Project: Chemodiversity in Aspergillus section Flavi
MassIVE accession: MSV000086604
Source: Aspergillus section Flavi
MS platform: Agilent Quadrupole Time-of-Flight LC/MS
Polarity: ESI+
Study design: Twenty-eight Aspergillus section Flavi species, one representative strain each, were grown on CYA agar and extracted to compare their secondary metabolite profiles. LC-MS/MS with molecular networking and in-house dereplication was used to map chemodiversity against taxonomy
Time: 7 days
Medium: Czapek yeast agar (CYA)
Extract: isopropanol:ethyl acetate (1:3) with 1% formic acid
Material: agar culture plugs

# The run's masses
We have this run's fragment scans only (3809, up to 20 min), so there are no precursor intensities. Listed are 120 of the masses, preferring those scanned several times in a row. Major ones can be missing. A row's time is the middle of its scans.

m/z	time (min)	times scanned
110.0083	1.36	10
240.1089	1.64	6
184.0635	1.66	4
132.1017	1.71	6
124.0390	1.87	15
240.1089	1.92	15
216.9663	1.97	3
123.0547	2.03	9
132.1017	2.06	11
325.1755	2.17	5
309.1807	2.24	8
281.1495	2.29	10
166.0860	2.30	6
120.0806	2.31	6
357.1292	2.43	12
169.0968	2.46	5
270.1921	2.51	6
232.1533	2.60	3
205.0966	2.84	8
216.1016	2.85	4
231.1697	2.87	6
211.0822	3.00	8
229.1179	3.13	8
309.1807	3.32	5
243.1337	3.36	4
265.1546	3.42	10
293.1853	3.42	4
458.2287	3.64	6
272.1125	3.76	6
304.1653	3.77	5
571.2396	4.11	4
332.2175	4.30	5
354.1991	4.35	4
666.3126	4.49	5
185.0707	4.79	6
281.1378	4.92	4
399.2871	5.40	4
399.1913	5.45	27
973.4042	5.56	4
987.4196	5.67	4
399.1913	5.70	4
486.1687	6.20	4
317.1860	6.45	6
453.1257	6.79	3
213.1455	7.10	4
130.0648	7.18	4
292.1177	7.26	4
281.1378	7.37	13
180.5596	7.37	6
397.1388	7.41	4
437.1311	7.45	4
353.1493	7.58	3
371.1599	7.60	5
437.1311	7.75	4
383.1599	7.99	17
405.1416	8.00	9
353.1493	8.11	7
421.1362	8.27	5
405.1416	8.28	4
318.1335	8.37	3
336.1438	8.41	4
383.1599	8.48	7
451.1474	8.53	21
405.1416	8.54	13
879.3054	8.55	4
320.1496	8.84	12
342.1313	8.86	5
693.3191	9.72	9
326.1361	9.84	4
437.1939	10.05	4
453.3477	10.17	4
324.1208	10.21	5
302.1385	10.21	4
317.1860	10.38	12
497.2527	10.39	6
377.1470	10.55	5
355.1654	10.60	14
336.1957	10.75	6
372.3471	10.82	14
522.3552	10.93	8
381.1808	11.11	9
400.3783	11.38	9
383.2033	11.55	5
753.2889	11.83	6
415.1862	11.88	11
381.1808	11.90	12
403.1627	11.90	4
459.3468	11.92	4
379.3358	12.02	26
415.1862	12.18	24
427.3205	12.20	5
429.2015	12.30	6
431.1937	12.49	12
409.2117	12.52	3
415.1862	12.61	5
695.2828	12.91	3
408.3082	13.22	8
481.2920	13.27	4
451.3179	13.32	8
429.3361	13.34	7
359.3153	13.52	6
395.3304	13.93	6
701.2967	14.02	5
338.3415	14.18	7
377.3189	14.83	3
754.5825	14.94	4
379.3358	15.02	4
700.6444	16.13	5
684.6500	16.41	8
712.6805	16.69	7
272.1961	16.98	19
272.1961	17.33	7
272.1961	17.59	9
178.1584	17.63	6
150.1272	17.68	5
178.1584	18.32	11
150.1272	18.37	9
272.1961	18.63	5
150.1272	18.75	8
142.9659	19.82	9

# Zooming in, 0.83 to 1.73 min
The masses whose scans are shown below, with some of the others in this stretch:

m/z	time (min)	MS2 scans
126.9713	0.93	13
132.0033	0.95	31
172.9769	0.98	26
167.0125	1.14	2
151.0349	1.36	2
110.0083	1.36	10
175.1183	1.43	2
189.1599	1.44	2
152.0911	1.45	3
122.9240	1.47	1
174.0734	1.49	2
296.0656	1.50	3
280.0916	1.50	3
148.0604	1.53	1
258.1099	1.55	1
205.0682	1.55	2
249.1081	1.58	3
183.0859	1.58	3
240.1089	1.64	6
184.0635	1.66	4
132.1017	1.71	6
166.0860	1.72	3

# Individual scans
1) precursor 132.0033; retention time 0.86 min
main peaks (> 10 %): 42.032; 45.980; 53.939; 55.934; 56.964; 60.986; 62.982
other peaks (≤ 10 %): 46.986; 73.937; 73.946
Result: Likely inorganic or metal-containing ion. (p = 0.80)

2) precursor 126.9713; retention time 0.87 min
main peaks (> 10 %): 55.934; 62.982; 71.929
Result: Likely inorganic or metal-containing ion. (p = 0.80)

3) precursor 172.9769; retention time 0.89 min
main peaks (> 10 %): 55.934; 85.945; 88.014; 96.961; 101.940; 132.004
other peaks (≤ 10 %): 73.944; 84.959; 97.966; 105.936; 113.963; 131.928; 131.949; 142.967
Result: Likely inorganic or metal-containing ion. (p = 0.80)

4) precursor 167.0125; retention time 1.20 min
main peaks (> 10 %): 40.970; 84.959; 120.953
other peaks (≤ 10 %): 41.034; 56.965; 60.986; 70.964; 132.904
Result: Likely inorganic or metal-containing ion. (p = 0.80)

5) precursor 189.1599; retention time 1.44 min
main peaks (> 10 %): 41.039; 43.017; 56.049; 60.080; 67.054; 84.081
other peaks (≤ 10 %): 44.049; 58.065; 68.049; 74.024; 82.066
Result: [M+H]+ of Nepsilon,nepsilon,nepsilon-trimethyllysine (C9H20N2O2); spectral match. C[N+](C)(C)CCCCC(N)C(=O)[O-]. Compound class: Organic acids and derivatives > Carboxylic acids and derivatives.
Fragment ions:
- 84.081 C5H10N+ (C4H11NO2 lost)
- 82.066 C5H8N+
- 74.024 C2H4NO2+ (C7H17N lost)
- 67.054 C5H7+
- 60.080 C3H10N+ protonated trimethylamine
- 58.065 C3H8N+ dimethyliminium
- 56.049 C3H6N+ (C6H15NO2 lost)
- 44.049 C2H6N+ (C7H15NO2 lost)
- 41.039 C3H5+ (C6H16N2O2 lost)

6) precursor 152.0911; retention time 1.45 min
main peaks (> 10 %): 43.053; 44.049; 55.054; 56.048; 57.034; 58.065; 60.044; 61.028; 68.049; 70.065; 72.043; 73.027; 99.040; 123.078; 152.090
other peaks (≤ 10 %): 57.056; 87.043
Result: Likely formula C5H13NO4 ([M+H]+, ion C5H14NO4+). (p = 0.95). Class: Organooxygen compounds.
Chance of each structure for C5H13NO4 [M+H]+:
- 4-aminopentane-1,2,3,5-tetrol, NC(CO)C(O)C(O)CO 0.35
- 1-amino-1-deoxy-d-arabinitol, NCC(O)C(O)C(O)CO 0.18
- 3-aminopentane-1,2,4,5-tetrol, NC(C(O)CO)C(O)CO 0.04
- not listed 0.43
Fragment ions:
- 152.090 C5H14NO4+ precursor
- 72.043 C3H6NO+
- 70.065 C4H8N+
- 68.049 C4H6N+
- 61.028 C2H5O2+ (C3H9NO2 lost)
- 60.044 C2H6NO+ (C3H8O3 lost)
- 58.065 C3H8N+ (C2H6O4 lost)
- 57.034 C3H5O+
- 55.054 C4H7+
- 44.049 C2H6N+ (C3H8O4 lost)

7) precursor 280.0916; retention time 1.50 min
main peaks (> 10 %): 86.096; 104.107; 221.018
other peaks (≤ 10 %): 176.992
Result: Glycero-3-phosphocholine, C8H20NO6P, [M+Na]+, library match (level 2). SMILES C[N+](C)(C)CCOP(=O)([O-])OCC(O)CO Stereochemistry is not determined. Class: Glycerophospholipids.
Fragment ions:
- 221.018 C5H11NaO6P+ (C3H9N lost)
- 176.992 C3H7NaO5P+ (C5H13NO lost)
- 104.107 C5H14NO+ choline
- 86.096 C5H12N+ (C3H8NaO6P lost)

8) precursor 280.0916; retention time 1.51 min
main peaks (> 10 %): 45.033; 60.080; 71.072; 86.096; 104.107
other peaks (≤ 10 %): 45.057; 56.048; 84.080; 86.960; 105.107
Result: Tentative: Glycero-3-phosphocholine (C8H20NO6P, [M+Na]+), C[N+](C)(C)CCOP(=O)([O-])OCC(O)CO, or a close isomer. Belongs to Glycerophospholipids.
Fragment ions:
- 104.107 C5H14NO+ (C3H6NaO5P lost)
- 86.096 C5H12N+ (C3H8NaO6P lost)
- 60.080 C3H10N+
- 56.048 C3H6N+

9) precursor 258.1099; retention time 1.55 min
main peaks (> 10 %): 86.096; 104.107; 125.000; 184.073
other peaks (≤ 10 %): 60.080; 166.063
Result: Comes out with scan 7, and the two masses fit one molecule, C8H20NO6P, as [M+Na]+ there and [M+H]+ here. C8H20NO6P, seen as [M+H]+. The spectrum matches Glycero-3-phosphocholine, C[N+](C)(C)CCOP(=O)([O-])OCC(O)CO (MSI level 2). (Lipids and lipid-like molecules / Glycerophospholipids).
Fragment ions:
- 184.073 C5H15NO4P+ (C3H6O2 lost)
- 166.063 C5H13NO3P+ (C3H8O3 lost)
- 125.000 C2H6O4P+ (C6H15NO2 lost)
- 104.107 C5H14NO+ (C3H7O5P lost)
- 86.096 C5H12N+ (C3H9O6P lost)
- 60.080 C3H10N+ (C5H11O6P lost)

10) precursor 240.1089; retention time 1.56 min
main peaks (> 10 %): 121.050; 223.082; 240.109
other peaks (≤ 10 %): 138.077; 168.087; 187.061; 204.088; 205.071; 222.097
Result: Likely formula C9H13N5O3 ([M+H]+, ion C9H14N5O3+). (p = 0.98).
Fragment ions:
- 240.109 C9H14N5O3+ precursor
- 223.082 C9H11N4O3+ (NH3 lost)
- 205.071 C9H9N4O2+ (H2O + NH3 lost)
- 204.088 C9H10N5O+ (2 H2O lost)
- 187.061 C9H7N4O+ (2 H2O + NH3 lost)
- 138.077 C5H8N5+ (C4H6O3 lost)
- 121.050 C5H5N4+ (C4H9NO3 lost)

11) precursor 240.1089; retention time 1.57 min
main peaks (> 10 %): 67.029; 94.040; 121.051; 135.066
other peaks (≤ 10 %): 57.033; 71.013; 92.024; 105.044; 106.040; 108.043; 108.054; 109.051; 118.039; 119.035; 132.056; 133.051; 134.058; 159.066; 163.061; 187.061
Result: Likely formula C9H13N5O3 ([M+H]+, ion C9H14N5O3+). (p = 0.94).
Fragment ions:
- 187.061 C9H7N4O+ (2 H2O + NH3 lost)
- 163.061 C7H7N4O+ (C2H7NO2 lost)
- 159.066 C8H7N4+
- 135.066 C6H7N4+ (C3H7NO3 lost)
- 133.051 C6H5N4+ (C3H9NO3 lost)
- 132.056 C7H6N3+ (C2H8N2O3 lost)
- 121.051 C5H5N4+ (C4H9NO3 lost)
- 119.035 C5H3N4+ (C4H11NO3 lost)
- 118.039 C6H4N3+ (C3H10N2O3 lost)
- 109.051 C4H5N4+ (C5H9NO3 lost)
- 108.043 C6H6NO+ (C3H8N4O2 lost)
- 106.040 C5H4N3+ (C4H10N2O3 lost)
- 105.044 C6H5N2+ (C3H9N3O3 lost)
- 94.040 C4H4N3+ (C5H10N2O3 lost)
- 67.029 C3H3N2+ (C6H11N3O3 lost)
- 57.033 C3H5O+ (C6H9N5O2 lost)

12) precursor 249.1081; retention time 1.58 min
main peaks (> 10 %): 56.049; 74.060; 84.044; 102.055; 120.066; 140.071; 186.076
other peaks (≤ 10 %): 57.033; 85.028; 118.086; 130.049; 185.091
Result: [M+H]+ of C9H16N2O6, probably gamma-glutamylthreonine, CC(O)C(NC(=O)CCC(N)C(=O)O)C(=O)O. (p = 0.76). Class: Carboxylic acids and derivatives.
Chance of each structure for C9H16N2O6 [M+H]+:
- gamma-glutamylthreonine, CC(O)C(NC(=O)CCC(N)C(=O)O)C(=O)O 0.76
- not listed 0.24
Fragment ions:
- 186.076 C8H12NO4+ (CH5NO2 lost)
- 185.091 C8H13N2O3+ (CH2O2 + H2O lost)
- 140.071 C7H10NO2+ (C2H7NO4 lost)
- 130.049 C5H8NO3+ (C4H9NO3 lost)
- 120.066 C4H10NO3+ (C5H7NO3 lost)
- 118.086 C5H12NO2+ (C4H5NO4 lost)
- 102.055 C4H8NO2+ (C5H9NO4 lost)
- 84.044 C4H6NO+ (C5H11NO5 lost)
- 74.060 C3H8NO+ (C6H9NO5 lost)
- 57.033 C3H5O+ (C6H12N2O5 lost)
- 56.049 C3H6N+ (C6H11NO6 lost)

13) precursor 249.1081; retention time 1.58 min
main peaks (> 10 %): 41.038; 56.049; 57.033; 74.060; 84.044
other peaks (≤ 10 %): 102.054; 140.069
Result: Likely formula C9H16N2O6 ([M+H]+, ion C9H17N2O6+). (p = 0.97). Class: Carboxylic acids and derivatives.
Chance of each structure for C9H16N2O6 [M+H]+:
- gamma-glutamylthreonine, CC(O)C(NC(=O)CCC(N)C(=O)O)C(=O)O 0.10
- Glu-Thr, CC(O)C(NC(=O)C(N)CCC(=O)O)C(=O)O 0.08
- not listed 0.82
Fragment ions:
- 84.044 C4H6NO+ (C5H11NO5 lost)
- 74.060 C3H8NO+ (C6H9NO5 lost)
- 57.033 C3H5O+ (C6H12N2O5 lost)
- 56.049 C3H6N+ (C6H11NO6 lost)
- 41.038 C3H5+

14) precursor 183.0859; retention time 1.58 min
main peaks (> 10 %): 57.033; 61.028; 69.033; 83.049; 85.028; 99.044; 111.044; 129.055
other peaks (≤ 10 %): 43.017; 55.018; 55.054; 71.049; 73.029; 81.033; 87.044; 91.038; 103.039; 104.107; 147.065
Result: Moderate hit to Mannitol, OCC(O)C(O)C(O)C(O)CO; C6H14O6 as [M+H]+. The formula is firmer than the structure. Stereochemistry is not determined. Belongs to Organooxygen compounds.
Fragment ions:
- 147.065 C6H11O4+ (2 H2O lost)
- 129.055 C6H9O3+ (3 H2O lost)
- 111.044 C6H7O2+
- 103.039 C4H7O3+
- 99.044 C5H7O2+
- 91.038 C3H7O3+ (C3H8O3 lost)
- 87.044 C4H7O2+
- 85.028 C4H5O2+
- 83.049 C5H7O+
- 81.033 C5H5O+
- 73.029 C3H5O2+
- 71.049 C4H7O+
- 69.033 C4H5O+
- 61.028 C2H5O2+ (C4H10O4 lost)
- 57.033 C3H5O+
- 55.054 C4H7+
- 55.018 C3H3O+

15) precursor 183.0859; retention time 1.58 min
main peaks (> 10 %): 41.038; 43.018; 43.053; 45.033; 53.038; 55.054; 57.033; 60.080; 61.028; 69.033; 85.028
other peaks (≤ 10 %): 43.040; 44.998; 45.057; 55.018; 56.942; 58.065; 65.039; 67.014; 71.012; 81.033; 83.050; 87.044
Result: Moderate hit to Mannitol, OCC(O)C(O)C(O)C(O)CO; C6H14O6 as [M+H]+. The formula is firmer than the structure. Compound class: Organic oxygen compounds > Organooxygen compounds.
Fragment ions:
- 87.044 C4H7O2+
- 85.028 C4H5O2+
- 83.050 C5H7O+
- 81.033 C5H5O+
- 69.033 C4H5O+
- 61.028 C2H5O2+ (C4H10O4 lost)
- 57.033 C3H5O+
- 55.054 C4H7+
- 55.018 C3H3O+
- 53.038 C4H5+
- 45.033 C2H5O+ (C4H10O5 lost)
- 44.998 CHO2+
- 43.018 C2H3O+
- 41.038 C3H5+

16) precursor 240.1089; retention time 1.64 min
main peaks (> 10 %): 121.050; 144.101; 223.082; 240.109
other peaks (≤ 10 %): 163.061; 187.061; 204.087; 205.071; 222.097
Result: Likely formula C9H13N5O3 ([M+H]+, ion C9H14N5O3+). (p = 0.96). Class: Imidazopyrimidines.
Fragment ions:
- 240.109 C9H14N5O3+ precursor
- 223.082 C9H11N4O3+ (NH3 lost)
- 222.097 C9H12N5O2+ (H2O lost)
- 205.071 C9H9N4O2+ (H2O + NH3 lost)
- 204.087 C9H10N5O+ (2 H2O lost)
- 187.061 C9H7N4O+ (2 H2O + NH3 lost)
- 163.061 C7H7N4O+ (C2H7NO2 lost)
- 144.101 C7H14NO2+ (C2N4O lost)
- 121.050 C5H5N4+ (C4H9NO3 lost)

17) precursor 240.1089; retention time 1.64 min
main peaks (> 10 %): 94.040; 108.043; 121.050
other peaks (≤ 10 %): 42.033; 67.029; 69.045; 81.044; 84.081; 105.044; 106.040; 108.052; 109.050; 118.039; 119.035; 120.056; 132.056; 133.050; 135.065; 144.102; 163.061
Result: Likely formula C9H13N5O3 ([M+H]+, ion C9H14N5O3+). (p = 0.93).
Fragment ions:
- 163.061 C7H7N4O+ (C2H7NO2 lost)
- 144.102 C7H14NO2+ (C2N4O lost)
- 132.056 C7H6N3+ (C2H8N2O3 lost)
- 121.050 C5H5N4+ (C4H9NO3 lost)
- 120.056 C6H6N3+ (C3H8N2O3 lost)
- 119.035 C5H3N4+ (C4H11NO3 lost)
- 109.050 C4H5N4+ (C5H9NO3 lost)
- 108.043 C4H4N4+•
- 106.040 C5H4N3+ (C4H10N2O3 lost)
- 105.044 C6H5N2+ (C3H9N3O3 lost)
- 94.040 C4H4N3+ (C5H10N2O3 lost)
- 84.081 C5H10N+ (C4H4N4O3 lost)
- 81.044 C4H5N2+ (C5H9N3O3 lost)
- 67.029 C3H3N2+ (C6H11N3O3 lost)

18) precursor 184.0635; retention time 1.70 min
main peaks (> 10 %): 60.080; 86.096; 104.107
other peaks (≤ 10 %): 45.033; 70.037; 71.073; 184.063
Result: The ion is C5H14NO4S+. (p = 1.00). Class: Organic sulfuric acids and derivatives.
Fragment ions:
- 184.063 C5H14NO4S+ precursor
- 104.107 C5H14NO+ (SO3 lost)
- 86.096 C5H12N+ (H2O4S lost)
- 60.080 C3H10N+ (C2H4O4S lost)
- 45.033 C2H5O+ (C3H9NO3S lost)

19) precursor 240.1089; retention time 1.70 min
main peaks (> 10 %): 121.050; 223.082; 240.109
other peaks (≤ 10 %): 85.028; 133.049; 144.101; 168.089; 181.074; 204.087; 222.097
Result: Likely formula C9H13N5O3 ([M+H]+, ion C9H14N5O3+). (p = 0.95).
Fragment ions:
- 240.109 C9H14N5O3+ precursor
- 223.082 C9H11N4O3+ (NH3 lost)
- 204.087 C9H10N5O+ (2 H2O lost)
- 121.050 C5H5N4+ (C4H9NO3 lost)
- 85.028 C4H5O2+ (C5H9N5O lost)

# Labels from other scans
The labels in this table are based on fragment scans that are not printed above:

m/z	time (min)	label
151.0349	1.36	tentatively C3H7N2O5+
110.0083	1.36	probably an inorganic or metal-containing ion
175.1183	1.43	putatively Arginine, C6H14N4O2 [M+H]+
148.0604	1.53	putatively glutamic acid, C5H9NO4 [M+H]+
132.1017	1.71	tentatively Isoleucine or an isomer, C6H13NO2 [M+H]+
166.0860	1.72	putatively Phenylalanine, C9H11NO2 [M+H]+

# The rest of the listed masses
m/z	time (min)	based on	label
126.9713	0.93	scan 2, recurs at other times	probably an inorganic or metal-containing ion (perhaps background, or a peak's tail)
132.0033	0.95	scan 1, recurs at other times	probably an inorganic or metal-containing ion (perhaps background, or a peak's tail)
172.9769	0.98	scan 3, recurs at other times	probably an inorganic or metal-containing ion (perhaps background, or a peak's tail)
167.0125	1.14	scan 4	probably an inorganic or metal-containing ion
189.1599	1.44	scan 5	putatively Nepsilon,nepsilon,nepsilon-trimethyllysine, C9H20N2O2 [M+H]+
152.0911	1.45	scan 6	probably C5H13NO4 [M+H]+
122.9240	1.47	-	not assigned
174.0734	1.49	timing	probably [M+Na]+ of the molecule that gives 152.0911 (C5H13NO4)
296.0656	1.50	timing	probably [M+K]+ of the molecule that gives 258.1099 (putatively Glycero-3-phosphocholine)
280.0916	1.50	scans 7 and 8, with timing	probably [M+Na]+ of the molecule that gives 258.1099 (putatively Glycero-3-phosphocholine)
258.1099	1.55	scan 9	putatively Glycero-3-phosphocholine, C8H20NO6P [M+H]+
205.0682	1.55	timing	probably [M+Na]+ of the molecule that gives 183.0859 (tentatively Mannitol or an isomer)
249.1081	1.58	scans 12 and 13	likely gamma-glutamylthreonine, C9H16N2O6 [M+H]+
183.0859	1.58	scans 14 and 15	tentatively Mannitol or an isomer, C6H14O6 [M+H]+
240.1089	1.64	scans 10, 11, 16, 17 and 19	probably C9H13N5O3 [M+H]+
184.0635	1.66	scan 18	C5H14NO4S+

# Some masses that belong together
- At 1.45 min, 2 masses probably come from one molecule, C5H13NO4: 152.0911 [M+H]+ and 174.0734 [M+Na]+.
- At 1.55 min, 3 masses probably come from one molecule, putatively Glycero-3-phosphocholine (C8H20NO6P): 258.1099 [M+H]+, 280.0916 [M+Na]+ and 296.0656 [M+K]+.
- At 1.58 min, 2 masses probably come from one molecule, tentatively Mannitol or an isomer (C6H14O6): 183.0859 [M+H]+ and 205.0682 [M+Na]+.